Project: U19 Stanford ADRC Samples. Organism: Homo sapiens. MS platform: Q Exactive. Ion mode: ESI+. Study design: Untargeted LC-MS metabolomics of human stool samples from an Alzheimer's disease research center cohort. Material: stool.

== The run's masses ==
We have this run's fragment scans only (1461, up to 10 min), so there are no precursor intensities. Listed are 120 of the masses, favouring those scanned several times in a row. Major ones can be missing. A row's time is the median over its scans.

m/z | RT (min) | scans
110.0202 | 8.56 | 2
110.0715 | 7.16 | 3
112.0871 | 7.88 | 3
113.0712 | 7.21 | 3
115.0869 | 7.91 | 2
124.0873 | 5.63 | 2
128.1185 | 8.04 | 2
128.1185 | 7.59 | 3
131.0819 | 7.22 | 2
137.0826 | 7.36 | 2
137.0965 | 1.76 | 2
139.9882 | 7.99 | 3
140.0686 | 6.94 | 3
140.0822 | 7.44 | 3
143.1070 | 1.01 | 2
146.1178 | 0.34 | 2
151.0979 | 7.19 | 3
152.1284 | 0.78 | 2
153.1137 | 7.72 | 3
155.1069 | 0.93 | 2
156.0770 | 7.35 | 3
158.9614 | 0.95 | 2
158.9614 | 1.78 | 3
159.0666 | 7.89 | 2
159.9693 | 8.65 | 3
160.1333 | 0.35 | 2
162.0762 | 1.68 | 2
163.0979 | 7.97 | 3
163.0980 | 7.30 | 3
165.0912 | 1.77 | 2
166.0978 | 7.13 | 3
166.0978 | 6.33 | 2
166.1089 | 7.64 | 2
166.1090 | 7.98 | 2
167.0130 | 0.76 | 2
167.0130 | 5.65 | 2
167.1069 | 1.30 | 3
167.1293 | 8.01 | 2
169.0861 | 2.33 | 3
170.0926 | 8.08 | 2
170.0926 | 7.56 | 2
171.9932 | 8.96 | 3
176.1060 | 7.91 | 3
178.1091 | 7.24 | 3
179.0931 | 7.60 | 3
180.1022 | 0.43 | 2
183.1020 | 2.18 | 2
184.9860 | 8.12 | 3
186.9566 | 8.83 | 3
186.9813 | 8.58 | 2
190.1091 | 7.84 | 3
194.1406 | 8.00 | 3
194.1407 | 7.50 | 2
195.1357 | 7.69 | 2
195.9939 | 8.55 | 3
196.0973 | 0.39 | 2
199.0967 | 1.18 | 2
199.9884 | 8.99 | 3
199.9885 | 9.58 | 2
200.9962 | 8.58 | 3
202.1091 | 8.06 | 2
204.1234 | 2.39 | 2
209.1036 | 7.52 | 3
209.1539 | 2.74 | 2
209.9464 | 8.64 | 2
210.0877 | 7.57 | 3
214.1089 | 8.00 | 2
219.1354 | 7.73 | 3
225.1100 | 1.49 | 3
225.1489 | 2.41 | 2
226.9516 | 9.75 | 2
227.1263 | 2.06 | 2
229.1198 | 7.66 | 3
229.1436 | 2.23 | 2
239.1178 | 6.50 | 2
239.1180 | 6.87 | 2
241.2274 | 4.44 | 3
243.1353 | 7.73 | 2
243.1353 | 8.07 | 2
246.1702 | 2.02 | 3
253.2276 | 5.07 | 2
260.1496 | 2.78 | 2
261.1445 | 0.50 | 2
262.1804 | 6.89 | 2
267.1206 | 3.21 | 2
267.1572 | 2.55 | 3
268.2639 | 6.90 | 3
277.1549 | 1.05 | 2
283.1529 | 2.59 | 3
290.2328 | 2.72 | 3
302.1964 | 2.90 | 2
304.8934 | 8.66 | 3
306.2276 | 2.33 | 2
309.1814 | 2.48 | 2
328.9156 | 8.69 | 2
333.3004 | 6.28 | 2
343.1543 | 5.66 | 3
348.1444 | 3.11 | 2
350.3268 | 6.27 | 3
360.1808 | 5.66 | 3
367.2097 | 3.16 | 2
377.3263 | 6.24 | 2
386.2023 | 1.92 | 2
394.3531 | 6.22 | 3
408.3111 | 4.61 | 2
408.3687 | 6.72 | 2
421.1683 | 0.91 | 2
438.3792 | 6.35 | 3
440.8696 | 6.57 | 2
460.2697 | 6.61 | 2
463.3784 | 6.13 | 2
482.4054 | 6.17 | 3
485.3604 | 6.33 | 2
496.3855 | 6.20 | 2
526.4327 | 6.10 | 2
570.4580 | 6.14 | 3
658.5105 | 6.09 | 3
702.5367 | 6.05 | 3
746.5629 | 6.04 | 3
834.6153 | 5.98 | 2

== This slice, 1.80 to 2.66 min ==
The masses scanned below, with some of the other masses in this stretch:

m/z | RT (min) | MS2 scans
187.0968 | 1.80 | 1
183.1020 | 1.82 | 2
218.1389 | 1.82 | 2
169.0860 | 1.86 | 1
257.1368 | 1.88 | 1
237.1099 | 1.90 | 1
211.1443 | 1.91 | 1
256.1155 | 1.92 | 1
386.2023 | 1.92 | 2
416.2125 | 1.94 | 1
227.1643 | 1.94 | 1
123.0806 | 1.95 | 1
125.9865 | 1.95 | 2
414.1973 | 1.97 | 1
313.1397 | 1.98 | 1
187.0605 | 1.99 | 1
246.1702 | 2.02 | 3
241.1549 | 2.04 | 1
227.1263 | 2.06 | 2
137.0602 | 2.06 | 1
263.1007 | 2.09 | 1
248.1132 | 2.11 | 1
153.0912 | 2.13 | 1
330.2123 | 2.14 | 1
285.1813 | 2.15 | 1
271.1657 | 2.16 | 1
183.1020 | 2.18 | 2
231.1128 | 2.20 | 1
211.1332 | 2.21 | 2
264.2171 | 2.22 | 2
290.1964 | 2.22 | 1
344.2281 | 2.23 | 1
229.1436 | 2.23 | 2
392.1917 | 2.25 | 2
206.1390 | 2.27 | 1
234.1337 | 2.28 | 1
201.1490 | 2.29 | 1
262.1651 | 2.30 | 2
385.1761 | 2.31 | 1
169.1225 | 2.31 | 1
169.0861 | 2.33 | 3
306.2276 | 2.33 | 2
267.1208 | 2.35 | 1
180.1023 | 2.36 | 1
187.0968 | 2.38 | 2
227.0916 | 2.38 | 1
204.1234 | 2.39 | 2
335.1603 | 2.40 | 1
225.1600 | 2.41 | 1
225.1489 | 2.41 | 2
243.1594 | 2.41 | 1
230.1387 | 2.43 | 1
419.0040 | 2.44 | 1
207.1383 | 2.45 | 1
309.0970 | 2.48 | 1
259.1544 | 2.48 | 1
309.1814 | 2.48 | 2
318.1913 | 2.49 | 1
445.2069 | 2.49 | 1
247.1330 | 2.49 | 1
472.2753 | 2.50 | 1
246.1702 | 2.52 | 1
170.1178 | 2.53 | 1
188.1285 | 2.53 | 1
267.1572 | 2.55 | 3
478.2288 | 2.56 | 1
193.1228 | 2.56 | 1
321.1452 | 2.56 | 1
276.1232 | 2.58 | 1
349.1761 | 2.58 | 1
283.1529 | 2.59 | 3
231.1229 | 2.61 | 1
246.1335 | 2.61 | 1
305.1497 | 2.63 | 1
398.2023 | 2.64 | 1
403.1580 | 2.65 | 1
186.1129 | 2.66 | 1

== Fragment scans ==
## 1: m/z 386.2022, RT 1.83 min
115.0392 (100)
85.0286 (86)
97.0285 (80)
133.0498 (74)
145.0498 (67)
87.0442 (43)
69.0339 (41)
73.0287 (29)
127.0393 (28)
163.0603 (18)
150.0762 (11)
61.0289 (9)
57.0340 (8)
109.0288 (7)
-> C15H32NO10+; most likely C15H28O10 as [M+NH4]+. No structure assigned. Estimated probability 0.96.
Ranked candidates for C15H28O10 [M+NH4]+:
7% CCCCOC1OC(COC2OCC(O)C(O)C2O)C(O)C(O)C1O (in silico)
5% CCC(C)OC1OC(COC2OCC(O)C(O)C2O)C(O)C(O)C1O (in silico)
4% CC(C)COC1OC(COC2OCC(O)C(O)C2O)C(O)C(O)C1O (in silico)
84% none of these
Annotated peaks:
57.0340 C3H5O+
61.0289 C2H5O2+
69.0339 C4H5O+
73.0287 C3H5O2+
85.0286 C4H5O2+
87.0442 C4H7O2+
97.0285 C5H5O2+
109.0288 C6H5O2+
115.0392 C5H7O3+
127.0393 C6H7O3+
133.0498 C5H9O4+
145.0498 C6H9O4+
150.0762 C5H12NO4+
163.0603 C6H11O5+

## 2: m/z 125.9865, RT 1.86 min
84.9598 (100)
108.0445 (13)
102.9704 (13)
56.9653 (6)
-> Likely calcium adduct ion: CaC3H4NO2+. Estimated probability 0.65.

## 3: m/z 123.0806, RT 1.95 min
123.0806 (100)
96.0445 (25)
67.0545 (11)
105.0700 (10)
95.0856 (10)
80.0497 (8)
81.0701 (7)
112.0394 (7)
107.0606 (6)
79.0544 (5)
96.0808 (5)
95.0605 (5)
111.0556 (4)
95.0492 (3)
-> Composition C8H11O+; not identified further.

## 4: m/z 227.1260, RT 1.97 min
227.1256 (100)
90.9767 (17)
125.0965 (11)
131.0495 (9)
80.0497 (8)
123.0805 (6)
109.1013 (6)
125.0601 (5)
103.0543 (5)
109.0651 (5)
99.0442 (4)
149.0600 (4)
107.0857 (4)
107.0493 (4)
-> Tentative composition C10H20NaO4+. This spectrum alone may not be enough to confirm it. Estimated probability 0.65.
Annotated peaks:
99.0442 C5H7O2+
103.0543 C8H7+
107.0493 C7H7O+
107.0857 C8H11+
109.0651 C7H9O+
109.1013 C8H13+
123.0805 C8H11O+
125.0601 C7H9O2+
125.0965 C8H13O+
227.1256 precursor

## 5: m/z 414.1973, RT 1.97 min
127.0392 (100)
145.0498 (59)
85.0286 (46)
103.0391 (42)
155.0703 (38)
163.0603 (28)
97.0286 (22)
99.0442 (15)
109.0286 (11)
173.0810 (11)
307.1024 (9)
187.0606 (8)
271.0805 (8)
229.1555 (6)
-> C16H32NO11+; most likely C16H28O11 as [M+NH4]+. No structure assigned. Estimated probability 0.95.
Annotated peaks:
85.0286 C4H5O2+
97.0286 C5H5O2+
99.0442 C5H7O2+
103.0391 C4H7O3+
109.0286 C6H5O2+
127.0392 C6H7O3+
145.0498 C6H9O4+
155.0703 C8H11O3+
163.0603 C6H11O5+
173.0810 C8H13O4+
187.0606 C8H11O5+

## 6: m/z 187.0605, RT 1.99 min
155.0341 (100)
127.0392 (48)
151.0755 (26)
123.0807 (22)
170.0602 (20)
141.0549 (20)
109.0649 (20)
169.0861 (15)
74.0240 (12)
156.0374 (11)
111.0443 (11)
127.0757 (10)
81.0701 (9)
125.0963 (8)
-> C8H11O5+; most likely C8H10O5 as [M+H]+. No structure assigned. Estimated probability 0.91.
Ranked candidates for C8H10O5 [M+H]+:
14% methyl 2-(3-methoxy-5-oxo-2H-furan-2-yl)acetate, COC(=O)CC1OC(=O)C=C1OC
3% methyl 4-methoxy-2-methyl-5-oxo-2H-furan-3-carboxylate, COC(=O)C1=C(OC)C(=O)OC1C
83% none of these
Annotated peaks:
81.0701 C6H9+
109.0649 C7H9O+ (CH2O4 lost)
111.0443 C6H7O2+ (C2H4O3 lost)
127.0392 C6H7O3+ (C2H4O2 lost)
141.0549 C7H9O3+ (CH2O2 lost)
155.0341 C7H7O4+ (CH4O lost)

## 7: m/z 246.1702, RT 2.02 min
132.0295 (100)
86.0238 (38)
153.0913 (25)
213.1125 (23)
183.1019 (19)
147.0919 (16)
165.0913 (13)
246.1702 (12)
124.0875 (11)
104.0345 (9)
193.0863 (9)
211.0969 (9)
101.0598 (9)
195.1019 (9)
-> Tentative composition C12H24NO4+. Estimated probability 0.87.
Annotated peaks:
86.0238 C3H4NO2+
101.0598 C5H9O2+
104.0345 C3H6NO3+
132.0295 C4H6NO4+
153.0913 C9H13O2+
165.0913 C10H13O2+
183.1019 C10H15O3+
246.1702 precursor

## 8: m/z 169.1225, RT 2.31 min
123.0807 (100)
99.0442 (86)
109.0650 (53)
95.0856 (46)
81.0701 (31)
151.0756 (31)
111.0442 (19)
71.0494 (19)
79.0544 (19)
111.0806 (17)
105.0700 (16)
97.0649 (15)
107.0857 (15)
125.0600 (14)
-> Composition C10H17O2+; not identified further. Estimated probability 1.00.
Annotated peaks:
71.0494 C4H7O+ (C6H10O lost)
79.0544 C6H7+ (C4H10O2 lost)
81.0701 C6H9+ (C4H8O2 lost)
95.0856 C7H11+ (C3H6O2 lost)
97.0649 C6H9O+ (C4H8O lost)
99.0442 C5H7O2+ (C5H10 lost)
105.0700 C8H9+
107.0857 C8H11+ (C2H6O2 lost)
109.0650 C7H9O+ (C3H8O lost)
111.0442 C6H7O2+ (C4H10 lost)
111.0806 C7H11O+ (C3H6O lost)
123.0807 C8H11O+ (C2H6O lost)
125.0600 C7H9O2+ (C3H8 lost)

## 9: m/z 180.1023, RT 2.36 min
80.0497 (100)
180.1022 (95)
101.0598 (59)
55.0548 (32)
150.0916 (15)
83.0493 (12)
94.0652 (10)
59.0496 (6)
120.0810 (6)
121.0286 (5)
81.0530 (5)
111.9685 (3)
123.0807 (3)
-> Composition C10H14NO2+; not identified further. Estimated probability 0.99.
Ranked candidates for C10H14NO2 [M]+:
13% carboxybutylpyridinium, O=C(O)CCCC[n+]1ccccc1
87% none of these
Annotated peaks:
55.0548 C4H7+
59.0496 C3H7O+
80.0497 C5H6N+
83.0493 C5H7O+ (C5H7NO lost)
94.0652 C6H8N+ (C4H6O2 lost)
101.0598 C5H9O2+ (C5H5N lost)
120.0810 C8H10N+ (C2H4O2 lost)
121.0286 C7H5O2+ (C3H9N lost)
150.0916 C9H12NO+ (CH2O lost)
180.1022 precursor

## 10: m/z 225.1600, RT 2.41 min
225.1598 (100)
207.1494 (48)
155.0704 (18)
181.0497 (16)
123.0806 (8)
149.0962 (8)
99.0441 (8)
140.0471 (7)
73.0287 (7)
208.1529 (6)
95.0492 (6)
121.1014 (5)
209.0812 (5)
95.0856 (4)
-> C12H21N2O2+; most likely C12H20N2O2 as [M+H]+. No structure assigned. Estimated probability 0.96.
Annotated peaks:
73.0287 C3H5O2+
95.0492 C6H7O+
95.0856 C7H11+
99.0441 C5H7O2+
121.1014 C9H13+
123.0806 C8H11O+
149.0962 C10H13O+ (C2H8N2O lost)
207.1494 C12H19N2O+ (H2O lost)
225.1598 precursor

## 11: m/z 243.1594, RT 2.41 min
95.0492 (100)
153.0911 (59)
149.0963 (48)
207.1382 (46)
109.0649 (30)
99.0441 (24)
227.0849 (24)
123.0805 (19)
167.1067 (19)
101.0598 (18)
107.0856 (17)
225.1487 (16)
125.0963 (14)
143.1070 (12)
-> Composition C13H23O4+; not identified further. Estimated probability 1.00.
Annotated peaks:
95.0492 C6H7O+
99.0441 C5H7O2+
101.0598 C5H9O2+
107.0856 C8H11+
109.0649 C7H9O+
123.0805 C8H11O+
125.0963 C8H13O+
143.1070 C8H15O2+
149.0963 C10H13O+
153.0911 C9H13O2+ (C4H10O2 lost)
167.1067 C10H15O2+ (C3H8O2 lost)
207.1382 C13H19O2+ (2 H2O lost)
225.1487 C13H21O3+ (H2O lost)

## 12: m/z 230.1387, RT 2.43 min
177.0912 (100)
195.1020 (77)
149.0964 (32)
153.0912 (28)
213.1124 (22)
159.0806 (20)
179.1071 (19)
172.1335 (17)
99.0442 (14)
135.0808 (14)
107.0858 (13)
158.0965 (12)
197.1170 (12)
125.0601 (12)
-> C11H20NO4+; most likely C11H16O4 as [M+NH4]+. No structure assigned. Estimated probability 0.99.
Annotated peaks:
99.0442 C5H7O2+
107.0858 C8H11+
125.0601 C7H9O2+
135.0808 C9H11O+
149.0964 C10H13O+
153.0912 C9H13O2+ (C2H7NO2 lost)
158.0965 C11H12N+
159.0806 C11H11O+
172.1335 C9H18NO2+ (C2H2O2 lost)
177.0912 C11H13O2+ (2 H2O + NH3 lost)
195.1020 C11H15O3+ (H2O + NH3 lost)
213.1124 C11H17O4+ (NH3 lost)

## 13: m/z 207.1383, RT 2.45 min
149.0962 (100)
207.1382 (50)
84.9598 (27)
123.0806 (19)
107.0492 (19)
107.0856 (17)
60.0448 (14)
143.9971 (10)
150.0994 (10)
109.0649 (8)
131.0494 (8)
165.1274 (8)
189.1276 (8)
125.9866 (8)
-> Composition C13H19O2+; not identified further. Estimated probability 1.00.
Annotated peaks:
107.0492 C7H7O+
107.0856 C8H11+
109.0649 C7H9O+ (C6H10O lost)
123.0806 C8H11O+ (C5H8O lost)
149.0962 C10H13O+ (C3H6O lost)
165.1274 C11H17O+ (C2H2O lost)
189.1276 C13H17O+ (H2O lost)
207.1382 precursor

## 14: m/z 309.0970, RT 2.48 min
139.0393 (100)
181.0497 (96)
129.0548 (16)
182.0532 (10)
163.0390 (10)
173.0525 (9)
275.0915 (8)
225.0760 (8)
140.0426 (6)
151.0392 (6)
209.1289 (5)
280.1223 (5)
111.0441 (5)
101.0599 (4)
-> Tentative composition C15H17O7+. Estimated probability 0.88.
Annotated peaks:
111.0441 C6H7O2+
129.0548 C6H9O3+
139.0393 C7H7O3+
151.0392 C8H7O3+
163.0390 C9H7O3+
181.0497 C9H9O4+
225.0760 C11H13O5+ (C4H4O2 lost)

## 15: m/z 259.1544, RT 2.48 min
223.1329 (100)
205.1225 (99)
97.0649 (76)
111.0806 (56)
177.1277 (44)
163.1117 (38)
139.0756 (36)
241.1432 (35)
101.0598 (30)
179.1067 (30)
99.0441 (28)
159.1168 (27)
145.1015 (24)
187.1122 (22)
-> Composition C13H23O5+; not identified further. Estimated probability 0.99.
Annotated peaks:
97.0649 C6H9O+
99.0441 C5H7O2+
101.0598 C5H9O2+
111.0806 C7H11O+
139.0756 C8H11O2+
145.1015 C11H13+
159.1168 C12H15+
163.1117 C11H15O+
177.1277 C12H17O+
179.1067 C11H15O2+
187.1122 C13H15O+
205.1225 C13H17O2+ (3 H2O lost)
223.1329 C13H19O3+ (2 H2O lost)
241.1432 C13H21O4+ (H2O lost)

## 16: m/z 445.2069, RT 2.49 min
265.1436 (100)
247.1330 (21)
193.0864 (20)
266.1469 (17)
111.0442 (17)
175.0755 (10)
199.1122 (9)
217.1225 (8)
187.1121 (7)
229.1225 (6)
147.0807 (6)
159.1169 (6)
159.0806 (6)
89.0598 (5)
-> C21H32O10, [M+H]+, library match (level 2). SMILES CC(C=CC1(O)C2(C)COC1(C)CC(OC1OC(CO)C(O)C(O)C1O)C2)=CC(=O)O Regioisomers cannot be ruled out by MS2. (Prenol lipids).
Annotated peaks:
111.0442 C6H7O2+
147.0807 C10H11O+
159.0806 C11H11O+
159.1169 C12H15+
175.0755 C11H11O2+
187.1121 C13H15O+
193.0864 C11H13O3+
199.1122 C14H15O+
217.1225 C14H17O2+
229.1225 C15H17O2+
247.1330 C15H19O3+
265.1436 C15H21O4+

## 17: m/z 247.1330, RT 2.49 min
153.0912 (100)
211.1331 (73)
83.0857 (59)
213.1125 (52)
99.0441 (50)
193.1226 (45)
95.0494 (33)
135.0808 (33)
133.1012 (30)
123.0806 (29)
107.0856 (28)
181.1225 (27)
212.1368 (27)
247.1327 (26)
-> Composition C15H19O3+; not identified further. Estimated probability 0.99.
Annotated peaks:
83.0857 C6H11+
95.0494 C6H7O+
99.0441 C5H7O2+
107.0856 C8H11+
123.0806 C8H11O+
133.1012 C10H13+
135.0808 C9H11O+
153.0912 C9H13O2+ (C6H6O lost)
181.1225 C11H17O2+ (C4H2O lost)
193.1226 C12H17O2+ (C3H2O lost)
247.1327 precursor

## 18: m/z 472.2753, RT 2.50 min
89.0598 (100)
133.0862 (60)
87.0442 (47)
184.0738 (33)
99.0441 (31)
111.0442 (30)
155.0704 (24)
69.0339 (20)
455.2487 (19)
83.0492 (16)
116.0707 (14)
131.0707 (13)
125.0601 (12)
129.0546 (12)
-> Precursor ion composition C20H42NO11+; no structure assigned.
Annotated peaks:
69.0339 C4H5O+
83.0492 C5H7O+
87.0442 C4H7O2+
89.0598 C4H9O2+
99.0441 C5H7O2+
111.0442 C6H7O2+
125.0601 C7H9O2+
129.0546 C6H9O3+
131.0707 C6H11O3+
133.0862 C6H13O3+
155.0704 C8H11O3+
455.2487 C20H39O11+ (NH3 lost)

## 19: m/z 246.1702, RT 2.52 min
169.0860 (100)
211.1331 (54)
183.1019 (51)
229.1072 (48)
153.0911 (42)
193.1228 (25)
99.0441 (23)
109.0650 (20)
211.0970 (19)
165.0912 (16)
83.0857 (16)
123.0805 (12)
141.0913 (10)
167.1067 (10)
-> C12H24NO4+; most likely C12H20O4 as [M+NH4]+. No structure assigned. Estimated probability 0.98.
Annotated peaks:
83.0857 C6H11+
99.0441 C5H7O2+
109.0650 C7H9O+
123.0805 C8H11O+
141.0913 C8H13O2+
153.0911 C9H13O2+
165.0912 C10H13O2+
167.1067 C10H15O2+
169.0860 C9H13O3+
183.1019 C10H15O3+
193.1228 C12H17O2+ (2 H2O + NH3 lost)
211.1331 C12H19O3+ (H2O + NH3 lost)

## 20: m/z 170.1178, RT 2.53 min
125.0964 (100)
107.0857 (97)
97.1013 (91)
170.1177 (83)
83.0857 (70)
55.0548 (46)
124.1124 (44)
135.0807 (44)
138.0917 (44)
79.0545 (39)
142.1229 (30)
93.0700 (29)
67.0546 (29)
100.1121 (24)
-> Composition C9H16NO2+; not identified further. Estimated probability 1.00.
Annotated peaks:
55.0548 C4H7+
67.0546 C5H7+
79.0545 C6H7+ (C3H9NO2 lost)
83.0857 C6H11+ (C3H5NO2 lost)
93.0700 C7H9+ (C2H7NO2 lost)
97.1013 C7H13+ (C2H3NO2 lost)
100.1121 C6H14N+ (C3H2O2 lost)
107.0857 C8H11+ (CH5NO2 lost)
124.1124 C8H14N+ (CH2O2 lost)
125.0964 C8H13O+ (CH3NO lost)
135.0807 C9H11O+ (H2O + NH3 lost)
138.0917 C8H12NO+ (CH4O lost)
142.1229 C8H16NO+ (CO lost)
170.1177 precursor

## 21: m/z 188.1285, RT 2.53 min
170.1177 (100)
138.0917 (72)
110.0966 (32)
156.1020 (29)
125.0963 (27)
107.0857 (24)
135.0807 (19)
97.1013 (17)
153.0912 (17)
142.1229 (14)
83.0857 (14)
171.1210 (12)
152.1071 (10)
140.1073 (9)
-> C9H18NO3+; most likely C9H17NO3 as [M+H]+. No structure assigned. Estimated probability 0.93.
Annotated peaks:
83.0857 C6H11+
97.1013 C7H13+ (C2H5NO3 lost)
107.0857 C8H11+
110.0966 C7H12N+ (C2H6O3 lost)
125.0963 C8H13O+ (CH5NO2 lost)
135.0807 C9H11O+ (2 H2O + NH3 lost)
138.0917 C8H12NO+
140.1073 C8H14NO+ (CH4O2 lost)
142.1229 C8H16NO+ (CH2O2 lost)
152.1071 C9H14NO+ (2 H2O lost)
153.0912 C9H13O2+ (H2O + NH3 lost)
156.1020 C8H14NO2+ (CH4O lost)
170.1177 C9H16NO2+ (H2O lost)

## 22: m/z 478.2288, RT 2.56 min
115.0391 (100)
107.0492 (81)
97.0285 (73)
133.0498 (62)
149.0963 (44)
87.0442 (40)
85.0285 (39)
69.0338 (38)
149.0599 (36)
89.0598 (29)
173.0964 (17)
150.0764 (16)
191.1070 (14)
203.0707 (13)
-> Composition C21H36NO11+; not identified further. Estimated probability 1.00. Class: Fatty Acyls.
Annotated peaks:
69.0338 C4H5O+
85.0285 C4H5O2+
87.0442 C4H7O2+
89.0598 C4H9O2+
97.0285 C5H5O2+
107.0492 C7H7O+
115.0391 C5H7O3+
133.0498 C5H9O4+
149.0599 C9H9O2+
149.0963 C10H13O+
150.0764 C5H12NO4+
173.0964 C12H13O+
191.1070 C12H15O2+
203.0707 C12H11O3+

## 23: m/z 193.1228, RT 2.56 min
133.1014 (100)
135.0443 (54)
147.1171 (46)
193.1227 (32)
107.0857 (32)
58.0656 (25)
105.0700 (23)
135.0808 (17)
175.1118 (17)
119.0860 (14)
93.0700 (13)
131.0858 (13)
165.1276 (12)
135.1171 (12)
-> Appears at about the same time as scan 19, and the two masses fit one molecule, C12H20O4, as [M+NH4]+ there and [M+H-2H2O]+ here. The ion is then C12H17O2+.
Annotated peaks:
93.0700 C7H9+
105.0700 C8H9+ (C4H8O2 lost)
107.0857 C8H11+ (C4H6O2 lost)
119.0860 C9H11+ (C3H6O2 lost)
131.0858 C10H11+ (C2H6O2 lost)
133.1014 C10H13+ (C2H4O2 lost)
135.0443 C8H7O2+ (C4H10 lost)
135.0808 C9H11O+ (C3H6O lost)
135.1171 C10H15+ (C2H2O2 lost)
147.1171 C11H15+ (CH2O2 lost)
165.1276 C11H17O+ (CO lost)
175.1118 C12H15O+ (H2O lost)
193.1227 precursor

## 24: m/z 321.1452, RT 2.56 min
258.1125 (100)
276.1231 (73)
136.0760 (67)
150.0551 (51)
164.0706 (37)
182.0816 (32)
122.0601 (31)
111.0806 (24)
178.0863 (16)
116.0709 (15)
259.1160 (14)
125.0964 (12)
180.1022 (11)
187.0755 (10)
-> C16H21N2O5+; most likely C16H17NO5 as [M+NH4]+. No structure assigned. Estimated probability 0.84.
Annotated peaks:
111.0806 C7H11O+
116.0709 C5H10NO2+
122.0601 C7H8NO+
125.0964 C8H13O+
136.0760 C8H10NO+
150.0551 C8H8NO2+
164.0706 C9H10NO2+
178.0863 C10H12NO2+
180.1022 C10H14NO2+
182.0816 C9H12NO3+
187.0755 C12H11O2+
258.1125 C15H16NO3+ (CH5NO2 lost)
276.1231 C15H18NO4+ (CH3NO lost)

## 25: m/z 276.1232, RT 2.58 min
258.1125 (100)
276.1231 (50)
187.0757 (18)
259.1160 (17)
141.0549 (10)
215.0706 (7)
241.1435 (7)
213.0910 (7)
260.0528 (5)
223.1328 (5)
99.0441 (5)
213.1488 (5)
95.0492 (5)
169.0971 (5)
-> Composition C15H18NO4+; not identified further. Estimated probability 1.00.
Annotated peaks:
95.0492 C6H7O+
99.0441 C5H7O2+
141.0549 C7H9O3+
187.0757 C12H11O2+ (C3H7NO2 lost)
213.0910 C14H13O2+ (CH5NO2 lost)
215.0706 C13H11O3+ (C2H7NO lost)
258.1125 C15H16NO3+ (H2O lost)
276.1231 precursor

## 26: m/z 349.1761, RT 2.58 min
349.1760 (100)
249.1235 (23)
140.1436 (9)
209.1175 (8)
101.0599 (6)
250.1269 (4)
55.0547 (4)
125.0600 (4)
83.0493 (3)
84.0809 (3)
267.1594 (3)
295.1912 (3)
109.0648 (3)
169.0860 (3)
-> C18H25N2O5+; most likely C18H24N2O5 as [M+H]+. No structure assigned. Estimated probability 0.83.
Annotated peaks:
55.0547 C4H7+
83.0493 C5H7O+
84.0809 C5H10N+
101.0599 C5H9O2+
109.0648 C7H9O+
125.0600 C7H9O2+
140.1436 C9H18N+
169.0860 C9H13O3+
209.1175 C12H17O3+
249.1235 C13H17N2O3+
267.1594 C15H23O4+ (C3H2N2O lost)
349.1760 precursor

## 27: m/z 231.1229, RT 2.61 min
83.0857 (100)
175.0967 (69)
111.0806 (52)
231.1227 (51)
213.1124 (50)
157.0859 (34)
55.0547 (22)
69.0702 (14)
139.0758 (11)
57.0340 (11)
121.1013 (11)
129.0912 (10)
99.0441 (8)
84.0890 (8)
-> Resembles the [M+H]+ spectrum of Suberyl glycine (O=C(O)CCCCCCC(=O)NCC(=O)O, m/z 232.1179); the precursor differs by +CH -N. 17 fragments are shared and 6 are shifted. Likely C11H18O5, observed as [M+H]+. Treat the relationship as a lead only.
Annotated peaks:
55.0547 C4H7+
69.0702 C5H9+
83.0857 C6H11+
111.0806 C7H11O+
129.0912 C7H13O2+
139.0758 C8H11O2+ (C3H8O3 lost)
157.0859 C8H13O3+ (C3H6O2 lost)
175.0967 C8H15O4+ (C3H4O lost)
213.1124 C11H17O4+ (H2O lost)
231.1227 precursor

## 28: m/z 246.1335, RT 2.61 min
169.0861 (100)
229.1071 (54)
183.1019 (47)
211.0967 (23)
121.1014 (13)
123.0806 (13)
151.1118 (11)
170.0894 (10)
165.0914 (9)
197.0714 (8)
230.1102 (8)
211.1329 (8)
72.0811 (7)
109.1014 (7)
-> C11H20NO5+; most likely C11H16O5 as [M+NH4]+. No structure assigned. Estimated probability 0.97.
Annotated peaks:
109.1014 C8H13+
121.1014 C9H13+
123.0806 C8H11O+
151.1118 C10H15O+ (CH5NO4 lost)
165.0914 C10H13O2+
169.0861 C9H13O3+ (C2H7NO2 lost)
183.1019 C10H15O3+ (CH5NO2 lost)
211.0967 C11H15O4+ (H2O + NH3 lost)
229.1071 C11H17O5+ (NH3 lost)

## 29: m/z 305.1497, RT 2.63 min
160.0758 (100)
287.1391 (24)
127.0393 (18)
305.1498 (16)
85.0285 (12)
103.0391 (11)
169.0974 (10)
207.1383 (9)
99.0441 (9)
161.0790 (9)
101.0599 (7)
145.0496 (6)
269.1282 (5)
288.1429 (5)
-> C16H21N2O4+; most likely C16H20N2O4 as [M+H]+. No structure assigned. Estimated probability 0.84.
Annotated peaks:
85.0285 C4H5O2+
99.0441 C5H7O2+
101.0599 C5H9O2+
103.0391 C4H7O3+
127.0393 C6H7O3+
145.0496 C6H9O4+
160.0758 C10H10NO+
169.0974 C8H13N2O2+
207.1383 C13H19O2+ (C3H2N2O2 lost)
269.1282 C16H17N2O2+ (2 H2O lost)
287.1391 C16H19N2O3+ (H2O lost)
305.1498 precursor

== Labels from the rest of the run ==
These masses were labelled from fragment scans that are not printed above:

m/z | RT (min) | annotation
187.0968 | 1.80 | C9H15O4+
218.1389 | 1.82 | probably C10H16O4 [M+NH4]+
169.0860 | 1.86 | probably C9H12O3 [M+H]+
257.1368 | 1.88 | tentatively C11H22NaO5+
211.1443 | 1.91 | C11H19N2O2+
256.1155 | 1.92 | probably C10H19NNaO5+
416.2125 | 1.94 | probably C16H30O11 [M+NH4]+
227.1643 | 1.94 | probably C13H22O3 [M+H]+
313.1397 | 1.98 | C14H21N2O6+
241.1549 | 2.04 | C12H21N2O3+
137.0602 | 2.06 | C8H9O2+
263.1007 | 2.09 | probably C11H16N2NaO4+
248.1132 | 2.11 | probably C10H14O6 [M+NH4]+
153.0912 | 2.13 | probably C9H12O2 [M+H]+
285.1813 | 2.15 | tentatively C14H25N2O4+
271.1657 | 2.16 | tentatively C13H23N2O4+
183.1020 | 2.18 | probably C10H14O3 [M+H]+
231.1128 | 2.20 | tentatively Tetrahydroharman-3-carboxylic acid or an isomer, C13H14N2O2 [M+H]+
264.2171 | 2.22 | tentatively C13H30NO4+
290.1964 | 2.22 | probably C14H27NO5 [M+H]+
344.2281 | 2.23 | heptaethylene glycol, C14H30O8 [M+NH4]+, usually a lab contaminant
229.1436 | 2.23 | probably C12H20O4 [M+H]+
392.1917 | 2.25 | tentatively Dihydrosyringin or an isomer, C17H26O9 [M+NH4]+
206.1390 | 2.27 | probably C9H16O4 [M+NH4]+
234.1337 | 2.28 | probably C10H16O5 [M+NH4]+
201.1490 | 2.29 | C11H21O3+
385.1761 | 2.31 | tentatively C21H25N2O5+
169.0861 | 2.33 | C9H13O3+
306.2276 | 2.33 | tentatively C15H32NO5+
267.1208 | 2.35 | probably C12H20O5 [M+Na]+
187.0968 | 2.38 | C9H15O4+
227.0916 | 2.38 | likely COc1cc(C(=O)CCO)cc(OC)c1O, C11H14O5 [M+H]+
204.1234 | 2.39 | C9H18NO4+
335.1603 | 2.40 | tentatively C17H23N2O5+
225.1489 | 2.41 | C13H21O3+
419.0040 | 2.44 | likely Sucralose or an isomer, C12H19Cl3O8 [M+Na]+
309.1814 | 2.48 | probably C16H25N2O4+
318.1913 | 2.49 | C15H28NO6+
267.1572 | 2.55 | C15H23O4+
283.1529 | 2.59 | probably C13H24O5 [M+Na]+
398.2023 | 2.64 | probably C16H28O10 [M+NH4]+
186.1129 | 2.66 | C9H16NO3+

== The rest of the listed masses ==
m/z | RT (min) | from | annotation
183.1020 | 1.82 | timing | probably [M+H-H2O]+ of the molecule that gives 218.1389 (C10H16O4)
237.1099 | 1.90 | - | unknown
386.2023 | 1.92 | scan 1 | probably C15H28O10 [M+NH4]+
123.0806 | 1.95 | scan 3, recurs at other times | probably C8H11O+ (perhaps background, or a peak's tail)
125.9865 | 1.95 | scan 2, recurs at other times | probably a calcium adduct ion (perhaps background, or a peak's tail)
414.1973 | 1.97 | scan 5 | probably C16H28O11 [M+NH4]+
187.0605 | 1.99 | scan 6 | probably C8H10O5 [M+H]+
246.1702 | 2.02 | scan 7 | tentatively C12H24NO4+
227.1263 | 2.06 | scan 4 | tentatively C10H20NaO4+
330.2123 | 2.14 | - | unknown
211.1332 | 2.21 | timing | probably [M+H-H2O]+ of the molecule that gives 229.1436 (C12H20O4)
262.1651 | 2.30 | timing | probably [M+NH4]+ of the molecule that gives 267.1208 (C12H20O5)
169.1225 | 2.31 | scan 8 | C10H17O2+
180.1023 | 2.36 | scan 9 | C10H14NO2+
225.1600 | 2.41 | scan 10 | probably C12H20N2O2 [M+H]+
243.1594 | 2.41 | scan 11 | C13H23O4+
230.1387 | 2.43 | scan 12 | probably C11H16O4 [M+NH4]+
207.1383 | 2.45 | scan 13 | C13H19O2+
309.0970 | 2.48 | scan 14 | tentatively C15H17O7+
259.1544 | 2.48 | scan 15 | C13H23O5+
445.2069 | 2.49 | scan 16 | putatively CC(C=CC1(O)C2(C)COC1(C)CC(OC1OC(CO)C(O)C(O)C1O)C2)=CC(=O)O or an isomer, C21H32O10 [M+H]+
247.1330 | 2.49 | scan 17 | C15H19O3+
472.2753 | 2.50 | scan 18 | C20H42NO11+, in a PEG-type series, so probably a contaminant
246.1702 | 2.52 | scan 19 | probably C12H20O4 [M+NH4]+
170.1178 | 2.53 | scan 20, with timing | probably [M+H-H2O]+ of the molecule that gives 188.1285 (C9H17NO3)
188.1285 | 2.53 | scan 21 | probably C9H17NO3 [M+H]+
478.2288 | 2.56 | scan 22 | C21H36NO11+
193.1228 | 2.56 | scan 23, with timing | probably [M+H-2H2O]+ of the molecule that gives 246.1702 (C12H20O4)
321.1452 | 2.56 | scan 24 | probably C16H17NO5 [M+NH4]+
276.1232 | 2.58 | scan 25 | C15H18NO4+
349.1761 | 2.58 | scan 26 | probably C18H24N2O5 [M+H]+
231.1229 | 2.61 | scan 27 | probably C11H18O5 [M+H]+
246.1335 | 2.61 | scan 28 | probably C11H16O5 [M+NH4]+
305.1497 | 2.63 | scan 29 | probably C16H20N2O4 [M+H]+
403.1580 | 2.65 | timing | probably [M+Na]+ of the molecule that gives 398.2023 (C16H28O10)

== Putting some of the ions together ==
- At 1.82 min, 2 masses probably come from one molecule, C10H16O4: 218.1389 [M+NH4]+ and 183.1020 [M+H-H2O]+.
- At 2.23 min, 2 masses probably come from one molecule, C12H20O4: 229.1436 [M+H]+ and 211.1332 [M+H-H2O]+.
- At 2.35 min, 2 masses probably come from one molecule, C12H20O5: 267.1208 [M+Na]+ and 262.1651 [M+NH4]+.
- At 2.52 min, 2 masses probably come from one molecule, C12H20O4: 246.1702 [M+NH4]+ and 193.1228 [M+H-2H2O]+.
- At 2.53 min, 2 masses probably come from one molecule, C9H17NO3: 188.1285 [M+H]+ and 170.1178 [M+H-H2O]+.
- At 2.64 min, 2 masses probably come from one molecule, C16H28O10: 398.2023 [M+NH4]+ and 403.1580 [M+Na]+.